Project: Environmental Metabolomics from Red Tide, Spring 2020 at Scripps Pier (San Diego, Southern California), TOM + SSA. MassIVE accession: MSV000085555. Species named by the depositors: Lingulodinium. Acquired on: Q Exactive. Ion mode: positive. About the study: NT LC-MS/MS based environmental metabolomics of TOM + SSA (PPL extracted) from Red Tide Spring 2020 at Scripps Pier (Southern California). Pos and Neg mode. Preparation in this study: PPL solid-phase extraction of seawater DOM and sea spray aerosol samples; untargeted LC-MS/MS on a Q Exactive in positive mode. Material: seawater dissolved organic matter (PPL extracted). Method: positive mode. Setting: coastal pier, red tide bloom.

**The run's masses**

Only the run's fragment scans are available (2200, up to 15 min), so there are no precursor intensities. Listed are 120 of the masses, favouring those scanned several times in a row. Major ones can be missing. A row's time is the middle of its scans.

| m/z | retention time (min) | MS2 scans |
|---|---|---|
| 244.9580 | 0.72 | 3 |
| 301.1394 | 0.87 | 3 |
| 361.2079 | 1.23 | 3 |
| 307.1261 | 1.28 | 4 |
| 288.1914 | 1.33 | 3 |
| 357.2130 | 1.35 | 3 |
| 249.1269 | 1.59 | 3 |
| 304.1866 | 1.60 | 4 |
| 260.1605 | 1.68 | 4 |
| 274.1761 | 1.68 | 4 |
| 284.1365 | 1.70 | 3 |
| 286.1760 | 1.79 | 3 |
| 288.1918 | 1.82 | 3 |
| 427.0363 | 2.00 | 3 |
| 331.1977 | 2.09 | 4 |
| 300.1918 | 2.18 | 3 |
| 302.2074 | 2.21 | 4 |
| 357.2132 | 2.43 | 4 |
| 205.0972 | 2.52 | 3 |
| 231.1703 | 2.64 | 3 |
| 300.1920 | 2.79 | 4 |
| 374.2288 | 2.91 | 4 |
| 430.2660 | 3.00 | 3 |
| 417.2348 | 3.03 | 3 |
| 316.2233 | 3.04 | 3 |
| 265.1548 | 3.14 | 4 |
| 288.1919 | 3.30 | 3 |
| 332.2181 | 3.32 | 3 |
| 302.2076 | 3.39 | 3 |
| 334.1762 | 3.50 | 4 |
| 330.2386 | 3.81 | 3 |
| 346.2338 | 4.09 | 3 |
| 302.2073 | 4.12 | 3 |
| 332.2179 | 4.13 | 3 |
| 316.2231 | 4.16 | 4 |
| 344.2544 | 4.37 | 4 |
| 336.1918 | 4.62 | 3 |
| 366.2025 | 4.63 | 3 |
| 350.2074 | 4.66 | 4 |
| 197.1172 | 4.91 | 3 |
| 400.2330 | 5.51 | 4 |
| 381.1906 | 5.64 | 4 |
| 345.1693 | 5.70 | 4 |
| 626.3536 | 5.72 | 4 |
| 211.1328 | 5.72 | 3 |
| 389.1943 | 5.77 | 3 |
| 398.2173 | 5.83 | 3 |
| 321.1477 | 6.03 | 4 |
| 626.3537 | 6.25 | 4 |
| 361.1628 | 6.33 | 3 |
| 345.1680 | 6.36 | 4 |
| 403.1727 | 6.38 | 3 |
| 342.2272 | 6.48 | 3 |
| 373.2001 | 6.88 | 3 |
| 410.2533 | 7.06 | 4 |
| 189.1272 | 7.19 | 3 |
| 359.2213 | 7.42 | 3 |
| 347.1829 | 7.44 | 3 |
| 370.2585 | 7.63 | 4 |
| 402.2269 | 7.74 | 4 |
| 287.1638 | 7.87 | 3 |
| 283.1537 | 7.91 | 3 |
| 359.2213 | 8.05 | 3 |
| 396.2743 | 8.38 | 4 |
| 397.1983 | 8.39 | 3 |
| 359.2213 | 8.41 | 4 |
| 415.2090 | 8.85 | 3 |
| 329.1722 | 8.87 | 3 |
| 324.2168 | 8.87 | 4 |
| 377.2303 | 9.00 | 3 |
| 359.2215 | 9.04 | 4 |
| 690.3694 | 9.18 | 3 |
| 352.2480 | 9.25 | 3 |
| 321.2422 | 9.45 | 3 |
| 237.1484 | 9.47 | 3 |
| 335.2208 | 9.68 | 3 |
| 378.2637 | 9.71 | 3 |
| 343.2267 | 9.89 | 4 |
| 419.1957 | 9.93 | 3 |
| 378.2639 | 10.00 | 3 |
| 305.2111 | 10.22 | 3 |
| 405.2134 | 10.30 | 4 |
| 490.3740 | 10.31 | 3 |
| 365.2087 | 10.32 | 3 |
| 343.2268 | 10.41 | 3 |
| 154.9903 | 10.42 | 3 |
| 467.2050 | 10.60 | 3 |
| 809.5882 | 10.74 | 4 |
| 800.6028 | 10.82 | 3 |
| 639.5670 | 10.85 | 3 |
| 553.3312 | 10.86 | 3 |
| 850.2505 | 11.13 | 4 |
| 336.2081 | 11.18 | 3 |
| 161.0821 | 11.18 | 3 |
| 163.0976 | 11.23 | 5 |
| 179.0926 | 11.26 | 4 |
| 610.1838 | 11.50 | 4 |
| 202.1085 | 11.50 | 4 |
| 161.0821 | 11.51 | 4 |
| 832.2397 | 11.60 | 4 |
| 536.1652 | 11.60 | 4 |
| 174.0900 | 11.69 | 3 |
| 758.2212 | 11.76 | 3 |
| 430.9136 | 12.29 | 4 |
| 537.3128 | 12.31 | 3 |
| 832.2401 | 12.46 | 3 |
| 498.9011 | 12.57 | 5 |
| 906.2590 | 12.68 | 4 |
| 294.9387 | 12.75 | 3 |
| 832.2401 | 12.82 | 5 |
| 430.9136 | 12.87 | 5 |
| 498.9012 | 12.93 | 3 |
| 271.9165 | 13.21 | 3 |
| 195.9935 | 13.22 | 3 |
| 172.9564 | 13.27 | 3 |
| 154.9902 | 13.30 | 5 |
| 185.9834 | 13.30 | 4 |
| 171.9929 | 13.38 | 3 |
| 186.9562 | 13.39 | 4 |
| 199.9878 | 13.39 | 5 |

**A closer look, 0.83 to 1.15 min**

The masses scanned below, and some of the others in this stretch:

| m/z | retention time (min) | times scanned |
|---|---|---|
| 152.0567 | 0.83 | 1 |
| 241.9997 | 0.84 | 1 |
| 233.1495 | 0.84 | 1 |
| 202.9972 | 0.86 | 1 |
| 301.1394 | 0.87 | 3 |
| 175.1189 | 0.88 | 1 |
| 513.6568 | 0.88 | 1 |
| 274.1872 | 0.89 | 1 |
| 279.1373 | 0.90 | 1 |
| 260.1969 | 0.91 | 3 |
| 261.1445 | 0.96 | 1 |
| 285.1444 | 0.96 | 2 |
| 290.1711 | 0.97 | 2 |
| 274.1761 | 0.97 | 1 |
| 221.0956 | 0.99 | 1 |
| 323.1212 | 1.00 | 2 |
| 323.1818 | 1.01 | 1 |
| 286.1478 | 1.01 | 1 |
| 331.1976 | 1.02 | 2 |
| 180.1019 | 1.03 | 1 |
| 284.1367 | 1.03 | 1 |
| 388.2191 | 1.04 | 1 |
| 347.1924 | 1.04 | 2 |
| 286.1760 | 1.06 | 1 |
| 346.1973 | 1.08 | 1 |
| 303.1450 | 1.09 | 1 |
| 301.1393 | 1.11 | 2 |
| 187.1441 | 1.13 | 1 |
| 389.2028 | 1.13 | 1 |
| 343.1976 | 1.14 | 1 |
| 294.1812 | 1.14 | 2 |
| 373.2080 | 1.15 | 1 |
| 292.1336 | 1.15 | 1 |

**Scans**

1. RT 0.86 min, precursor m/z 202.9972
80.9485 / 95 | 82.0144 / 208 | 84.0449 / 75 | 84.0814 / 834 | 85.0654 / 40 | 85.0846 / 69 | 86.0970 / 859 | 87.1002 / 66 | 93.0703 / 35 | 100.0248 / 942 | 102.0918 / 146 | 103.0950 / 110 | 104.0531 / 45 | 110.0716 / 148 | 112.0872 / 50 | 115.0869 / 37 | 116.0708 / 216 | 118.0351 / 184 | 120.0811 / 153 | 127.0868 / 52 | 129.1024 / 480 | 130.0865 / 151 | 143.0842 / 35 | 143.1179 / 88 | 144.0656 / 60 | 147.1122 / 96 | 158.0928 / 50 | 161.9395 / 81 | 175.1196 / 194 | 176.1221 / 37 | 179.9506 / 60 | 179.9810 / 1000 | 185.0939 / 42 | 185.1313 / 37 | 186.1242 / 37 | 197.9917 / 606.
Unknown.

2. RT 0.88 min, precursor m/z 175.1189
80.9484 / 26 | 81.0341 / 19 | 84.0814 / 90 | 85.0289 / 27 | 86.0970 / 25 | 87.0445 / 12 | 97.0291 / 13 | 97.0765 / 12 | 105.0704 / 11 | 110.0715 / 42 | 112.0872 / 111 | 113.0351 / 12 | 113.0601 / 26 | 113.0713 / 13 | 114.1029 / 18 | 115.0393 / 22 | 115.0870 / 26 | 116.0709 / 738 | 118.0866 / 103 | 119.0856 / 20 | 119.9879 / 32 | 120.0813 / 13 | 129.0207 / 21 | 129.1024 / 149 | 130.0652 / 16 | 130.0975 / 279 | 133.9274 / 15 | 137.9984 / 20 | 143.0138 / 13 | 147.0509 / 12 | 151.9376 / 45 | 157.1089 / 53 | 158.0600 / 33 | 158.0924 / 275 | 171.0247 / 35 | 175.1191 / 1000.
Composition C6H15N4O2+; not identified further. Estimated probability 1.00. Class: Carboxylic acids and derivatives.
Peaks:
- m/z 175.1191 C6H15N4O2+ precursor
- m/z 158.0924 C6H12N3O2+ loss of NH3
- m/z 157.1089 C6H13N4O+ loss of H2O
- m/z 130.0975 C5H12N3O+ loss of CH3NO
- m/z 118.0866 C5H12NO2+ loss of CH3N3
- m/z 116.0709 C5H10NO2+ loss of CH5N3
- m/z 112.0872 C5H10N3+ loss of CH5NO2
- m/z 110.0715 C5H8N3+
- m/z 84.0814 C5H10N+ loss of CH5N3O2

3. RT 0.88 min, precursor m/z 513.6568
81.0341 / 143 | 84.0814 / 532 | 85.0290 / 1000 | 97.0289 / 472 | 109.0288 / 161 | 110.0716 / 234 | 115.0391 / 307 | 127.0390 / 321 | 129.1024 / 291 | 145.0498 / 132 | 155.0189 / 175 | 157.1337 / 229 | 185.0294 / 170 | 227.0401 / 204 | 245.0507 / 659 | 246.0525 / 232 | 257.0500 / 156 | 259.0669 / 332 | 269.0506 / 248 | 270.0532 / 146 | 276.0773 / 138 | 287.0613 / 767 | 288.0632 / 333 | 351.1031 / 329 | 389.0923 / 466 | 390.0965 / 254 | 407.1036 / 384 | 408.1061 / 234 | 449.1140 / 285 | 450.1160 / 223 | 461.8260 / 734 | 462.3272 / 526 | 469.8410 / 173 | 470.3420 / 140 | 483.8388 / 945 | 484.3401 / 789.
Low-mass fragments fit 157.1337 C8H17N2O+, 145.0498 C6H9O4+, 129.1024 C6H13N2O+, 127.0390 C6H7O3+, 115.0391 C5H7O3+, 110.0716 C5H8N3+, 109.0288 C6H5O2+, 97.0289 C5H5O2+, 85.0290 C4H5O2+, 84.0814 C5H10N+. Often a marker: 110.0716 (histidine immonium), 84.0814 (lysine or pipecolate immonium); isomers are possible.

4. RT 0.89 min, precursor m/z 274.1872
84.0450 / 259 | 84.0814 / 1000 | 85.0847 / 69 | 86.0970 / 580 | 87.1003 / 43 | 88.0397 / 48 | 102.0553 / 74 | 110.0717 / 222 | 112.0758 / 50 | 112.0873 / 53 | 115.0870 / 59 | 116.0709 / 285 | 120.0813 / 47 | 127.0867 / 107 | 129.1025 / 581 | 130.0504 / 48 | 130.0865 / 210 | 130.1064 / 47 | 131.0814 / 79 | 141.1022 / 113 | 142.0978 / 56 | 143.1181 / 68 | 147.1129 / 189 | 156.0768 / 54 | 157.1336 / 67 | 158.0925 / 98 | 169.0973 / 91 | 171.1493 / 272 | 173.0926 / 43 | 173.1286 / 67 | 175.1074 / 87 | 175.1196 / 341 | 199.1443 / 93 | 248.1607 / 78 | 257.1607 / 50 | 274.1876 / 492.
Likely formula C11H23N5O3 ([M+H]+, ion C11H24N5O3+). Estimated probability 0.80. Class: Carboxylic acids and derivatives.
Peaks:
- m/z 274.1876 C11H24N5O3+ precursor
- m/z 257.1607 C11H21N4O3+ loss of NH3
- m/z 199.1443 C10H19N2O2+ loss of CH5N3O
- m/z 175.1196 C6H15N4O2+ loss of C5H9NO
- m/z 175.1074 C7H15N2O3+ loss of C4H9N3
- m/z 173.1286 C8H17N2O2+
- m/z 173.0926 C7H13N2O3+
- m/z 171.1493 C9H19N2O+
- m/z 169.0973 C8H13N2O2+
- m/z 158.0925 C6H12N3O2+
- m/z 157.1336 C8H17N2O+
- m/z 156.0768 C6H10N3O2+
- m/z 147.1129 C6H15N2O2+
- m/z 143.1181 C7H15N2O+
- m/z 142.0978 C6H12N3O+
- m/z 141.1022 C7H13N2O+
- m/z 131.0814 C5H11N2O2+
- m/z 130.0865 C6H12NO2+
- m/z 130.0504 C5H8NO3+
- m/z 129.1025 C6H13N2O+
- m/z 127.0867 C6H11N2O+
- m/z 120.0813 C8H10N+
- m/z 116.0709 C5H10NO2+
- m/z 115.0870 C5H11N2O+
- m/z 112.0873 C5H10N3+
- m/z 110.0717 C5H8N3+
- m/z 102.0553 C4H8NO2+
- m/z 88.0397 C3H6NO2+
- m/z 86.0970 C5H12N+
- m/z 84.0814 C5H10N+
- m/z 84.0450 C4H6NO+

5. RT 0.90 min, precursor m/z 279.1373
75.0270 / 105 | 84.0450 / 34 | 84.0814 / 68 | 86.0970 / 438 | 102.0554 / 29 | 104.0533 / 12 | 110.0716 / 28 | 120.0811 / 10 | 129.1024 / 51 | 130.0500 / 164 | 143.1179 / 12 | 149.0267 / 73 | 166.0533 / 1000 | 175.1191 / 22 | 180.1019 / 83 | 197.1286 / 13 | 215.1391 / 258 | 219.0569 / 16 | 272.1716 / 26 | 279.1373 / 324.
Likely formula C11H22N2O4S ([M+H]+, ion C11H23N2O4S+). Estimated probability 0.96. Class: Carboxylic acids and derivatives.
Peaks:
- m/z 279.1373 C11H23N2O4S+ precursor
- m/z 215.1391 C10H19N2O3+ loss of CH4OS
- m/z 180.1019 C10H14NO2+
- m/z 166.0533 C5H12NO3S+
- m/z 149.0267 C5H9O3S+
- m/z 130.0500 C5H8NO3+
- m/z 129.1024 C6H13N2O+
- m/z 86.0970 C5H12N+
- m/z 84.0814 C5H10N+
- m/z 75.0270 C3H7S+
Possible structures for C11H22N2O4S [M+H]+ (probability):
- Ile-Met(O), CCC(C)C(N)C(=O)NC(CC[S+](C)[O-])C(=O)O, p=0.39
- CC(C)CC(N)C(=O)NC(CCS(C)=O)C(=O)O, p=0.18
- something else, p=0.43

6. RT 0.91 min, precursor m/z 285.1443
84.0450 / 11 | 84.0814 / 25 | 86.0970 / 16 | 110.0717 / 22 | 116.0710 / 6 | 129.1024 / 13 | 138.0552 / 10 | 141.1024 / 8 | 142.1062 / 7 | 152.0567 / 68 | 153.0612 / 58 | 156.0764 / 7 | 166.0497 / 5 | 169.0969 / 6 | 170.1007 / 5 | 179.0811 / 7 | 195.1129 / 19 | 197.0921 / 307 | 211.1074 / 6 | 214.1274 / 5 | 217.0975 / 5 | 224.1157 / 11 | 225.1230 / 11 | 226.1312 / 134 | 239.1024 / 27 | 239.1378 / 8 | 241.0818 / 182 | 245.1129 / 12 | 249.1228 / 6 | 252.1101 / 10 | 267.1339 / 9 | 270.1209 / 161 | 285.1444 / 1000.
C13H20N2O5, [M+H]+: Palythene or an isomer (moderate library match). CC=CNC1=C(OC)C(=NCC(=O)O)CC(O)(CO)C1 Could also be CCC=NC1=C(OC)C(=NCC(=O)O)CC(O)(CO)C1.
Peaks:
- m/z 285.1444 C13H21N2O5+ precursor
- m/z 270.1209 C12H18N2O5+•
- m/z 267.1339 C13H19N2O4+ loss of H2O
- m/z 241.0818 C10H13N2O5+ loss of C3H8
- m/z 239.1024 C11H15N2O4+ loss of C2H6O
- m/z 226.1312 C11H18N2O3+•
- m/z 197.0921 C9H13N2O3+ loss of C4H8O2
- m/z 195.1129 C10H15N2O2+ loss of C3H6O3
- m/z 179.0811 C9H11N2O2+
- m/z 138.0552 C7H8NO2+

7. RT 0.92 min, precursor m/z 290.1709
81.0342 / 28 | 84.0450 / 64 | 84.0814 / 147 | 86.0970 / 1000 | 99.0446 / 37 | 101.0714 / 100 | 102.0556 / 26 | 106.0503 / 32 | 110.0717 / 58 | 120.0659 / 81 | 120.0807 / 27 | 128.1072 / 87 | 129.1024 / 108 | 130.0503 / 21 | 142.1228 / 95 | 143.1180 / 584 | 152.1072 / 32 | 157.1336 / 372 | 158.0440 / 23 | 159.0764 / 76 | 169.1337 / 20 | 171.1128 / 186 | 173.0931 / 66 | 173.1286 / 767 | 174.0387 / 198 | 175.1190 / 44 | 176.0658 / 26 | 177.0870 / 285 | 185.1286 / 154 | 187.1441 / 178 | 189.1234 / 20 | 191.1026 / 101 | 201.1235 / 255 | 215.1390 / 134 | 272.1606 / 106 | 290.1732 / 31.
Likely formula C12H23N3O5 ([M+H]+, ion C12H24N3O5+). Estimated probability 0.97.
Peaks:
- m/z 290.1732 C12H24N3O5+ precursor
- m/z 272.1606 C12H22N3O4+ loss of H2O
- m/z 215.1390 C10H19N2O3+ loss of C2H5NO2
- m/z 201.1235 C9H17N2O3+ loss of C3H7NO2
- m/z 191.1026 C7H15N2O4+ loss of C5H9NO
- m/z 187.1441 C9H19N2O2+
- m/z 185.1286 C9H17N2O2+
- m/z 177.0870 C6H13N2O4+
- m/z 173.1286 C8H17N2O2+
- m/z 173.0931 C7H13N2O3+
- m/z 171.1128 C8H15N2O2+
- m/z 159.0764 C6H11N2O3+
- m/z 157.1336 C8H17N2O+
- m/z 143.1180 C7H15N2O+
- m/z 142.1228 C8H16NO+
- m/z 129.1024 C6H13N2O+
- m/z 128.1072 C7H14NO+
- m/z 120.0659 C4H10NO3+
- m/z 110.0717 C5H8N3+
- m/z 101.0714 C4H9N2O+
- m/z 86.0970 C5H12N+
- m/z 84.0814 C5H10N+
- m/z 84.0450 C4H6NO+

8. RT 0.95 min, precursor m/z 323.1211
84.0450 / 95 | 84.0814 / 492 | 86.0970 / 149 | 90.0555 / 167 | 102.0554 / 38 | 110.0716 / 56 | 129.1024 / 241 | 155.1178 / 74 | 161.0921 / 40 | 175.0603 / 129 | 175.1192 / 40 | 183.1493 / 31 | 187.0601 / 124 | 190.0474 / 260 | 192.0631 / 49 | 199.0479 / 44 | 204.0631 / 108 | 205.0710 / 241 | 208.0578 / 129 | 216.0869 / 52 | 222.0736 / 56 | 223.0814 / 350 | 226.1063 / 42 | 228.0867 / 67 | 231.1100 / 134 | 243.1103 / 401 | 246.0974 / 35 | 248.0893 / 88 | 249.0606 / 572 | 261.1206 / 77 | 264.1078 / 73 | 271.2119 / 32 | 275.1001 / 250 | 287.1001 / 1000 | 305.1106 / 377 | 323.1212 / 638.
Likely formula C13H20N2O6 ([M+Na]+, ion C13H20N2NaO6+). Another ion of the same compound would help confirm this. Estimated probability 0.91.
Peaks:
- m/z 323.1212 C13H20N2NaO6+ precursor
- m/z 305.1106 C13H18N2NaO5+ loss of H2O
- m/z 275.1001 C12H16N2NaO4+ loss of CH4O2
- m/z 261.1206 C12H18N2NaO3+ loss of CH2O3
- m/z 249.0606 C10H12NNaO5+•
- m/z 248.0893 C11H15NNaO4+ loss of C2H5NO2
- m/z 243.1103 C12H16N2NaO2+ loss of CH4O4
- m/z 231.1100 C11H16N2NaO2+ loss of C2H4O4
- m/z 228.0867 C10H14NO5+ loss of C3H6NNaO
- m/z 222.0736 C9H13NNaO4+
- m/z 216.0869 C9H14NO5+
- m/z 208.0578 C8H11NNaO4+
- m/z 205.0710 C8H13O6+
- m/z 204.0631 C9H11NNaO3+
- m/z 192.0631 C8H11NNaO3+
- m/z 190.0474 C8H9NNaO3+
- m/z 187.0601 C8H11O5+
- m/z 175.0603 C7H11O5+
- m/z 155.1178 C8H15N2O+
- m/z 129.1024 C6H13N2O+
- m/z 90.0555 C3H8NO2+
- m/z 86.0970 C5H12N+
- m/z 84.0814 C5H10N+
- m/z 84.0450 C4H6NO+

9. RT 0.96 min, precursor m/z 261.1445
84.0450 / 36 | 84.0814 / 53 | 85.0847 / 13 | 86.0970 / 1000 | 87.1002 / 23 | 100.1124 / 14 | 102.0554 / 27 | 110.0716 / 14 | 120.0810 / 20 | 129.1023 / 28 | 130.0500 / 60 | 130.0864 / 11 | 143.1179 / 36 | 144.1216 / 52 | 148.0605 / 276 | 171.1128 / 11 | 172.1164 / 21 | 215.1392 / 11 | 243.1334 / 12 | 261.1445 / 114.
[M+H]+, C11H20N2O5, CC(C)CC(N)C(=O)NC(CCC(=O)O)C(=O)O, Leu-Glu [level 2] Ambiguous: Isoleucylglutamate (CCC(C)C(N)C(=O)NC(CCC(=O)O)C(=O)O) fits too. (Carboxylic acids and derivatives).
Peaks:
- m/z 261.1445 C11H21N2O5+ precursor
- m/z 243.1334 C11H19N2O4+ loss of H2O
- m/z 215.1392 C10H19N2O3+ loss of CH2O2
- m/z 171.1128 C8H15N2O2+ loss of C3H6O3
- m/z 148.0605 C5H10NO4+
- m/z 143.1179 C7H15N2O+
- m/z 130.0864 C6H12NO2+
- m/z 130.0500 C5H8NO3+
- m/z 129.1023 C6H13N2O+
- m/z 102.0554 C4H8NO2+
- m/z 86.0970 C5H12N+
- m/z 84.0814 C5H10N+
- m/z 84.0450 C4H6NO+

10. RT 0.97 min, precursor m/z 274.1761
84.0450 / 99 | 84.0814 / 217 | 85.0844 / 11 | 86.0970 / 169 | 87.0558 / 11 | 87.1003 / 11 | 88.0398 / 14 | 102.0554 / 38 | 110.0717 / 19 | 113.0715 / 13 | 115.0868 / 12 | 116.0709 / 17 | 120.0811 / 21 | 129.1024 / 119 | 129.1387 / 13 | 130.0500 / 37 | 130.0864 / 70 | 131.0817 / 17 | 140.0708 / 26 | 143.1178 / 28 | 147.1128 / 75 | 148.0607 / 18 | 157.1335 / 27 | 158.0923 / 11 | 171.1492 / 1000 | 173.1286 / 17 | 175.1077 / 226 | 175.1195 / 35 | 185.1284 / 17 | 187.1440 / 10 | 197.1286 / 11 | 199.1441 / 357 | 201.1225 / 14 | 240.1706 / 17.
Likely formula C12H23N3O4 ([M+H]+, ion C12H24N3O4+). Estimated probability 0.99.
Peaks:
- m/z 199.1441 C10H19N2O2+ loss of C2H5NO2
- m/z 175.1077 C7H15N2O3+ loss of C5H9NO
- m/z 171.1492 C9H19N2O+
- m/z 147.1128 C6H15N2O2+
- m/z 130.0864 C6H12NO2+
- m/z 129.1024 C6H13N2O+
- m/z 86.0970 C5H12N+
- m/z 84.0814 C5H10N+
- m/z 84.0450 C4H6NO+

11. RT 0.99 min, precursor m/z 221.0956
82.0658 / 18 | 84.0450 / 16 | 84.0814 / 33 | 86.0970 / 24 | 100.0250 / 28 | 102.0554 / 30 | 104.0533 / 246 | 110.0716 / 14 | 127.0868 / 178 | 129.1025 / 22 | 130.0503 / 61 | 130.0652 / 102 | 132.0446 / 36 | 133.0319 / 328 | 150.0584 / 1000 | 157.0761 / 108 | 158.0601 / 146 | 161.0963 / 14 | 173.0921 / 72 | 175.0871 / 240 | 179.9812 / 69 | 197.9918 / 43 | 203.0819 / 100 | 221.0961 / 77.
Likely formula C8H16N2O3S ([M+H]+, ion C8H17N2O3S+). Estimated probability 0.98. Class: Carboxylic acids and derivatives.
Peaks:
- m/z 221.0961 C8H17N2O3S+ precursor
- m/z 173.0921 C7H13N2O3+ loss of CH4S
- m/z 150.0584 C5H12NO2S+ loss of C3H5NO
- m/z 133.0319 C5H9O2S+ loss of C3H8N2O
- m/z 130.0503 C5H8NO3+ loss of C3H9NS
- m/z 127.0868 C6H11N2O+ loss of C2H6O2S
- m/z 104.0533 C4H10NS+

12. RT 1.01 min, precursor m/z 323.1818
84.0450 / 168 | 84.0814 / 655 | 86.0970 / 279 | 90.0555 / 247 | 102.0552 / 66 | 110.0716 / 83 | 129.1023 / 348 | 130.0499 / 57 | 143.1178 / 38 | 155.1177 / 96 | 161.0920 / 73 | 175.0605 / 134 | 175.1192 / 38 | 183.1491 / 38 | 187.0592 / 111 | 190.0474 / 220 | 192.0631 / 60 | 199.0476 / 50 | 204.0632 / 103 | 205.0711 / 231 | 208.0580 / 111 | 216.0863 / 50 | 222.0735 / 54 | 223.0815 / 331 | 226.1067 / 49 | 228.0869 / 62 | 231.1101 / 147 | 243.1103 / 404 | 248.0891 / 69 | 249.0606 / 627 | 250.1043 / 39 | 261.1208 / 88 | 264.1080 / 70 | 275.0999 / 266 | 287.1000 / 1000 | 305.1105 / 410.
Low-mass fragments fit 161.0920 C6H13N2O3+, 155.1177 C8H15N2O+, 130.0499 C5H8NO3+, 129.1023 C6H13N2O+, 110.0716 C5H8N3+, 102.0552 C4H8NO2+, 90.0555 C3H8NO2+, 86.0970 C5H12N+, 84.0814 C5H10N+, 84.0450 C4H6NO+. Often a marker: 86.0970 (leucine or isoleucine immonium), 84.0814 (lysine or pipecolate immonium), 84.0450 (glutamate or glutamine fragment); isomers are possible.

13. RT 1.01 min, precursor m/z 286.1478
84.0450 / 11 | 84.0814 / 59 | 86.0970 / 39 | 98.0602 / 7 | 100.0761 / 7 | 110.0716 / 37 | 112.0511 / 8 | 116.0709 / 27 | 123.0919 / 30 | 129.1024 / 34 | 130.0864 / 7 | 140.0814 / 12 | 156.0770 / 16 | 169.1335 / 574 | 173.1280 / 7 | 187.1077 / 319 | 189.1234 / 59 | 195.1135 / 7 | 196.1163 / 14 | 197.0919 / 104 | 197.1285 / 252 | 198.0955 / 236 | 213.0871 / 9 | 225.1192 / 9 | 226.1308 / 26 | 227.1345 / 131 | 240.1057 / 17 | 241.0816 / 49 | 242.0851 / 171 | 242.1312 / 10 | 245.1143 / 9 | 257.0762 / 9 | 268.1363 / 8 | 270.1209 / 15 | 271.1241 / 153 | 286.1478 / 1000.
[M+H]+ of C13H20N2O5, probably Palythene, CC=CNC1=C(OC)C(=NCC(=O)O)CC(O)(CO)C1. Estimated probability 0.89. Class: Carboxylic acids and derivatives. The selected precursor is its M+1 isotope peak.

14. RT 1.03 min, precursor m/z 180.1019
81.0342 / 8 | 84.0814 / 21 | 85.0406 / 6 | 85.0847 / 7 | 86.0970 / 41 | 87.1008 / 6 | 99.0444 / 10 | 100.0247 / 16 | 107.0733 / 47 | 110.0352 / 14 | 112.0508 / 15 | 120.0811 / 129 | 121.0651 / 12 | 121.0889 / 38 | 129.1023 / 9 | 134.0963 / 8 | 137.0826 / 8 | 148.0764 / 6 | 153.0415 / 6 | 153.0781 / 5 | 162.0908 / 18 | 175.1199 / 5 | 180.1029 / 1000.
Composition C10H14NO2+; not identified further. May be an in-source fragment. Estimated probability 0.99.
Peaks:
- m/z 180.1029 C10H14NO2+ precursor
- m/z 162.0908 C10H12NO+ loss of H2O
- m/z 148.0764 C9H10NO+ loss of CH4O
- m/z 134.0963 C9H12N+ loss of CH2O2
- m/z 121.0889 C8H11N+•
- m/z 121.0651 C8H9O+ loss of C2H5NO
- m/z 120.0811 C8H10N+ loss of C2H4O2
- m/z 107.0733 C7H9N+•
- m/z 99.0444 C5H7O2+ loss of C5H7N
- m/z 84.0814 C5H10N+ loss of C5H4O2
- m/z 81.0342 C5H5O+ loss of C5H9NO

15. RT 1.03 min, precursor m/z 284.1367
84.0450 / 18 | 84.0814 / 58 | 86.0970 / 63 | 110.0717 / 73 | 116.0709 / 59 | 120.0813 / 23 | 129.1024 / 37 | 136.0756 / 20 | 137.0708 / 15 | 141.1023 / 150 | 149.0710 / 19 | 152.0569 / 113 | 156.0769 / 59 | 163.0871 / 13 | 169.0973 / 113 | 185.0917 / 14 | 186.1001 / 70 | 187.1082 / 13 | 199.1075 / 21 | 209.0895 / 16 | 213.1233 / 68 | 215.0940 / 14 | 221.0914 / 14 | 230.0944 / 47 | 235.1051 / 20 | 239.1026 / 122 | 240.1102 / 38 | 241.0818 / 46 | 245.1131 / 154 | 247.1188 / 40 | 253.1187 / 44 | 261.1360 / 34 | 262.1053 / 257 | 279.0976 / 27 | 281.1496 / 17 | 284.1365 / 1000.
Low-mass fragments fit 169.0973 C8H13N2O2+, 156.0769 C6H10N3O2+, 141.1023 C7H13N2O+, 137.0708 C7H9N2O+, 136.0756 C8H10NO+, 129.1024 C6H13N2O+, 120.0813 C8H10N+, 116.0709 C5H10NO2+, 110.0717 C5H8N3+, 86.0970 C5H12N+. Often a marker: 110.0717 (histidine immonium), 86.0970 (leucine or isoleucine immonium); isomers are possible.

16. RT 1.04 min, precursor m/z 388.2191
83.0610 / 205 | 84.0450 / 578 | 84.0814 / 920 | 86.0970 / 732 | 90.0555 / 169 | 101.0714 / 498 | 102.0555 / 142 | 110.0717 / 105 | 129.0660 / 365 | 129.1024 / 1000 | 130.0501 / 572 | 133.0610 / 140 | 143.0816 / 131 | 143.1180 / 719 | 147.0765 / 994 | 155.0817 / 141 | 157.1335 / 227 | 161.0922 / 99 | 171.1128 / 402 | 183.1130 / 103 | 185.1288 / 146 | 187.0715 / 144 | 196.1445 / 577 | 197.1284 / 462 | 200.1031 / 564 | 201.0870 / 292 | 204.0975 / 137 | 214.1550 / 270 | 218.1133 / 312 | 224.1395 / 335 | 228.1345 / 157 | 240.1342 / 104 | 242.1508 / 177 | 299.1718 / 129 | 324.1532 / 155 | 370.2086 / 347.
Tentatively Gln-Leu-Gln, CC(C)CC(NC(=O)C(N)CCC(N)=O)C(=O)NC(CCC(N)=O)C(=O)O or a related isomer (C16H29N5O6, [M+H]+). Estimated probability 0.51. Class: Polypeptides.
Peaks:
- m/z 370.2086 C16H28N5O5+ loss of H2O
- m/z 299.1718 C13H23N4O4+ loss of C3H7NO2
- m/z 242.1508 C11H20N3O3+
- m/z 240.1342 C11H18N3O3+
- m/z 228.1345 C10H18N3O3+
- m/z 224.1395 C11H18N3O2+
- m/z 218.1133 C8H16N3O4+
- m/z 214.1550 C10H20N3O2+
- m/z 204.0975 C7H14N3O4+
- m/z 201.0870 C8H13N2O4+
- m/z 200.1031 C8H14N3O3+
- m/z 197.1284 C10H17N2O2+
- m/z 196.1445 C10H18N3O+
- m/z 187.0715 C7H11N2O4+
- m/z 185.1288 C9H17N2O2+
- m/z 183.1130 C9H15N2O2+
- m/z 171.1128 C8H15N2O2+
- m/z 161.0922 C6H13N2O3+
- m/z 157.1335 C8H17N2O+
- m/z 155.0817 C7H11N2O2+
- m/z 147.0765 C5H11N2O3+
- m/z 143.1180 C7H15N2O+
- m/z 143.0816 C6H11N2O2+
- m/z 133.0610 C4H9N2O3+
- m/z 130.0501 C5H8NO3+
- m/z 129.1024 C6H13N2O+
- m/z 129.0660 C5H9N2O2+
- m/z 110.0717 C5H8N3+
- m/z 102.0555 C4H8NO2+
- m/z 101.0714 C4H9N2O+
- m/z 90.0555 C3H8NO2+
- m/z 86.0970 C5H12N+
- m/z 84.0814 C5H10N+
- m/z 84.0450 C4H6NO+
- m/z 83.0610 C4H7N2+
Possible structures for C16H29N5O6 [M+H]+ (probability):
- Gln-Leu-Gln, CC(C)CC(NC(=O)C(N)CCC(N)=O)C(=O)NC(CCC(N)=O)C(=O)O, p=0.14
- something else, p=0.86

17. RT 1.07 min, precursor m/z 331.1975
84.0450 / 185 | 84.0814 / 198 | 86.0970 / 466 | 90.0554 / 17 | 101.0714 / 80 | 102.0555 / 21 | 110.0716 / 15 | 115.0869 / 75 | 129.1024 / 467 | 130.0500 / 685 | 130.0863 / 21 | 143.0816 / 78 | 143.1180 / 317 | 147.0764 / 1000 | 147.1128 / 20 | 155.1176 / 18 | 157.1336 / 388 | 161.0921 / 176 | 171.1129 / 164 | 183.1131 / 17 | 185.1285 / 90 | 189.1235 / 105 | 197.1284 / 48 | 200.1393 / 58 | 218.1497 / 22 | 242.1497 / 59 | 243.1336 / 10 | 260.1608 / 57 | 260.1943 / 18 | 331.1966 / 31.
Likely formula C14H26N4O5 ([M+H]+, ion C14H27N4O5+). Estimated probability 1.00. Class: Polypeptides.
Peaks:
- m/z 331.1966 C14H27N4O5+ precursor
- m/z 260.1608 C11H22N3O4+ loss of C3H5NO
- m/z 242.1497 C11H20N3O3+ loss of C3H7NO2
- m/z 200.1393 C9H18N3O2+
- m/z 197.1284 C10H17N2O2+
- m/z 189.1235 C8H17N2O3+
- m/z 185.1285 C9H17N2O2+
- m/z 171.1129 C8H15N2O2+
- m/z 161.0921 C6H13N2O3+
- m/z 157.1336 C8H17N2O+
- m/z 147.0764 C5H11N2O3+
- m/z 143.1180 C7H15N2O+
- m/z 143.0816 C6H11N2O2+
- m/z 130.0500 C5H8NO3+
- m/z 129.1024 C6H13N2O+
- m/z 115.0869 C5H11N2O+
- m/z 101.0714 C4H9N2O+
- m/z 86.0970 C5H12N+
- m/z 84.0814 C5H10N+
- m/z 84.0450 C4H6NO+

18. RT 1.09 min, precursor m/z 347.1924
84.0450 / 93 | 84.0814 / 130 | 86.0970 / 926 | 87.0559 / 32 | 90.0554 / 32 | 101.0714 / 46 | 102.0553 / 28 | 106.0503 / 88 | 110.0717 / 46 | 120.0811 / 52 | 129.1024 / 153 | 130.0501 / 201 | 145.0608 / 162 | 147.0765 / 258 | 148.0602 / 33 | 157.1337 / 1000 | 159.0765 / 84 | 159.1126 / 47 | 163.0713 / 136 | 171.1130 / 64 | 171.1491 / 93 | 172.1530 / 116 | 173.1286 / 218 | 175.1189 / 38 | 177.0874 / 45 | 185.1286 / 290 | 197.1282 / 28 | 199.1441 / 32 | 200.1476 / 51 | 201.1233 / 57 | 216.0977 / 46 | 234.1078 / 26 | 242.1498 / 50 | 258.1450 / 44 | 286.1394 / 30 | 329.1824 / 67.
Likely formula C14H26N4O6 ([M+H]+, ion C14H27N4O6+). Estimated probability 0.98. Class: Polypeptides.
Peaks:
- m/z 329.1824 C14H25N4O5+ loss of H2O
- m/z 258.1450 C11H20N3O4+ loss of C3H7NO2
- m/z 242.1498 C11H20N3O3+
- m/z 216.0977 C8H14N3O4+
- m/z 201.1233 C9H17N2O3+
- m/z 185.1286 C9H17N2O2+
- m/z 177.0874 C6H13N2O4+
- m/z 173.1286 C8H17N2O2+
- m/z 171.1491 C9H19N2O+
- m/z 171.1130 C8H15N2O2+
- m/z 163.0713 C5H11N2O4+
- m/z 159.1126 C7H15N2O2+
- m/z 159.0765 C6H11N2O3+
- m/z 157.1337 C8H17N2O+
- m/z 147.0765 C5H11N2O3+
- m/z 145.0608 C5H9N2O3+
- m/z 130.0501 C5H8NO3+
- m/z 129.1024 C6H13N2O+
- m/z 120.0811 C8H10N+
- m/z 110.0717 C5H8N3+
- m/z 106.0503 C3H8NO3+
- m/z 101.0714 C4H9N2O+
- m/z 86.0970 C5H12N+
- m/z 84.0814 C5H10N+
- m/z 84.0450 C4H6NO+

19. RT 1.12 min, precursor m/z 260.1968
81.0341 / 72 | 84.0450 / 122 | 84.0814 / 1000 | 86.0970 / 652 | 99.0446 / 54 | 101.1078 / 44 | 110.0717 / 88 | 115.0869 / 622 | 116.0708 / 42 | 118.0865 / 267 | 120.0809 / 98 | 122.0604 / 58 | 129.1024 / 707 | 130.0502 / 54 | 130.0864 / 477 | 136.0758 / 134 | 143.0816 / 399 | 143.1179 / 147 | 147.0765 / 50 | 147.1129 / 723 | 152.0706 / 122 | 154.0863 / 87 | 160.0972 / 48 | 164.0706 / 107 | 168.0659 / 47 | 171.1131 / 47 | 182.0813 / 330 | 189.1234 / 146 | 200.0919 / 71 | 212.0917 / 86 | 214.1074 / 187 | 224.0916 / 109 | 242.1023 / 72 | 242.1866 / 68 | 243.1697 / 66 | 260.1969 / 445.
Likely formula C12H25N3O3 ([M+H]+, ion C12H26N3O3+). Estimated probability 0.92.
Peaks:
- m/z 260.1969 C12H26N3O3+ precursor
- m/z 243.1697 C12H23N2O3+ loss of NH3
- m/z 242.1866 C12H24N3O2+ loss of H2O
- m/z 189.1234 C8H17N2O3+ loss of C4H9N
- m/z 171.1131 C8H15N2O2+ loss of C4H11NO
- m/z 160.0972 C7H14NO3+
- m/z 147.1129 C6H15N2O2+
- m/z 147.0765 C5H11N2O3+
- m/z 143.1179 C7H15N2O+
- m/z 143.0816 C6H11N2O2+
- m/z 136.0758 C8H10NO+
- m/z 130.0864 C6H12NO2+
- m/z 130.0502 C5H8NO3+
- m/z 129.1024 C6H13N2O+
- m/z 122.0604 C7H8NO+
- m/z 120.0809 C8H10N+
- m/z 118.0865 C5H12NO2+
- m/z 116.0708 C5H10NO2+
- m/z 115.0869 C5H11N2O+
- m/z 110.0717 C5H8N3+
- m/z 101.1078 C5H13N2+
- m/z 99.0446 C5H7O2+
- m/z 86.0970 C5H12N+
- m/z 84.0814 C5H10N+
- m/z 84.0450 C4H6NO+
- m/z 81.0341 C5H5O+

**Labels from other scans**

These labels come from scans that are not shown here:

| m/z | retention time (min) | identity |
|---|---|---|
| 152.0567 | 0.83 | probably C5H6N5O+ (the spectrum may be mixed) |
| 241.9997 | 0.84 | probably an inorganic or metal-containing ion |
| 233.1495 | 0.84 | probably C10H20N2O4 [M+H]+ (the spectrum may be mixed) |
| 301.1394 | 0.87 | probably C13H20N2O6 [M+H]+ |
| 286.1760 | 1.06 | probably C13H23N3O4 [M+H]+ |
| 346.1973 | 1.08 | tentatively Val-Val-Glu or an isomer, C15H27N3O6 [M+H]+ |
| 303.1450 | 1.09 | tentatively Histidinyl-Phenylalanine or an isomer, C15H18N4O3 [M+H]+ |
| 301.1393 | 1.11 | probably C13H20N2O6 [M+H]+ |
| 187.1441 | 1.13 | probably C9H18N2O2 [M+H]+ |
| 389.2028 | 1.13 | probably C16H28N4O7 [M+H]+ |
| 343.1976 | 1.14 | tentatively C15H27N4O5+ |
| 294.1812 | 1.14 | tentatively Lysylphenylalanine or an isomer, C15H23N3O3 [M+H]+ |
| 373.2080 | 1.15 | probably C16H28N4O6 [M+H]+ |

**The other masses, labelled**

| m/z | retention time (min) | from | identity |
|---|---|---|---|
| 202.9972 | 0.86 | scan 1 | unassigned |
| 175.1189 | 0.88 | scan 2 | C6H15N4O2+ |
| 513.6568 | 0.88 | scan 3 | unassigned |
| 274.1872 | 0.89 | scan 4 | probably C11H23N5O3 [M+H]+ |
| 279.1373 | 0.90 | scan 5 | probably C11H22N2O4S [M+H]+ |
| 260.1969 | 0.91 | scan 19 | probably C12H25N3O3 [M+H]+ |
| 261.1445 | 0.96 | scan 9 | putatively Leu-Glu or an isomer, C11H20N2O5 [M+H]+ |
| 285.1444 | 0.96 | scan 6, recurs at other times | tentatively Palythene or an isomer, C13H20N2O5 [M+H]+ (perhaps background, or a peak's tail) |
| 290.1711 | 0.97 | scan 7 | probably C12H23N3O5 [M+H]+ |
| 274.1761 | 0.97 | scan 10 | probably C12H23N3O4 [M+H]+ |
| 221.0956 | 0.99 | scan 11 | probably C8H16N2O3S [M+H]+ |
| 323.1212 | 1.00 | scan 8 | probably C13H20N2O6 [M+Na]+ |
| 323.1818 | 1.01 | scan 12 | unassigned |
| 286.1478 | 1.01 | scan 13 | perhaps an isotope peak of C13H21N2O5+ |
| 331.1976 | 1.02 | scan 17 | probably C14H26N4O5 [M+H]+ |
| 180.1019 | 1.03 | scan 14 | C10H14NO2+ |
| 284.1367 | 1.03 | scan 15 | unassigned |
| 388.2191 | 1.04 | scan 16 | tentatively Gln-Leu-Gln or an isomer, C16H29N5O6 [M+H]+ |
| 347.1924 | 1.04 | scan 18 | probably C14H26N4O6 [M+H]+ |
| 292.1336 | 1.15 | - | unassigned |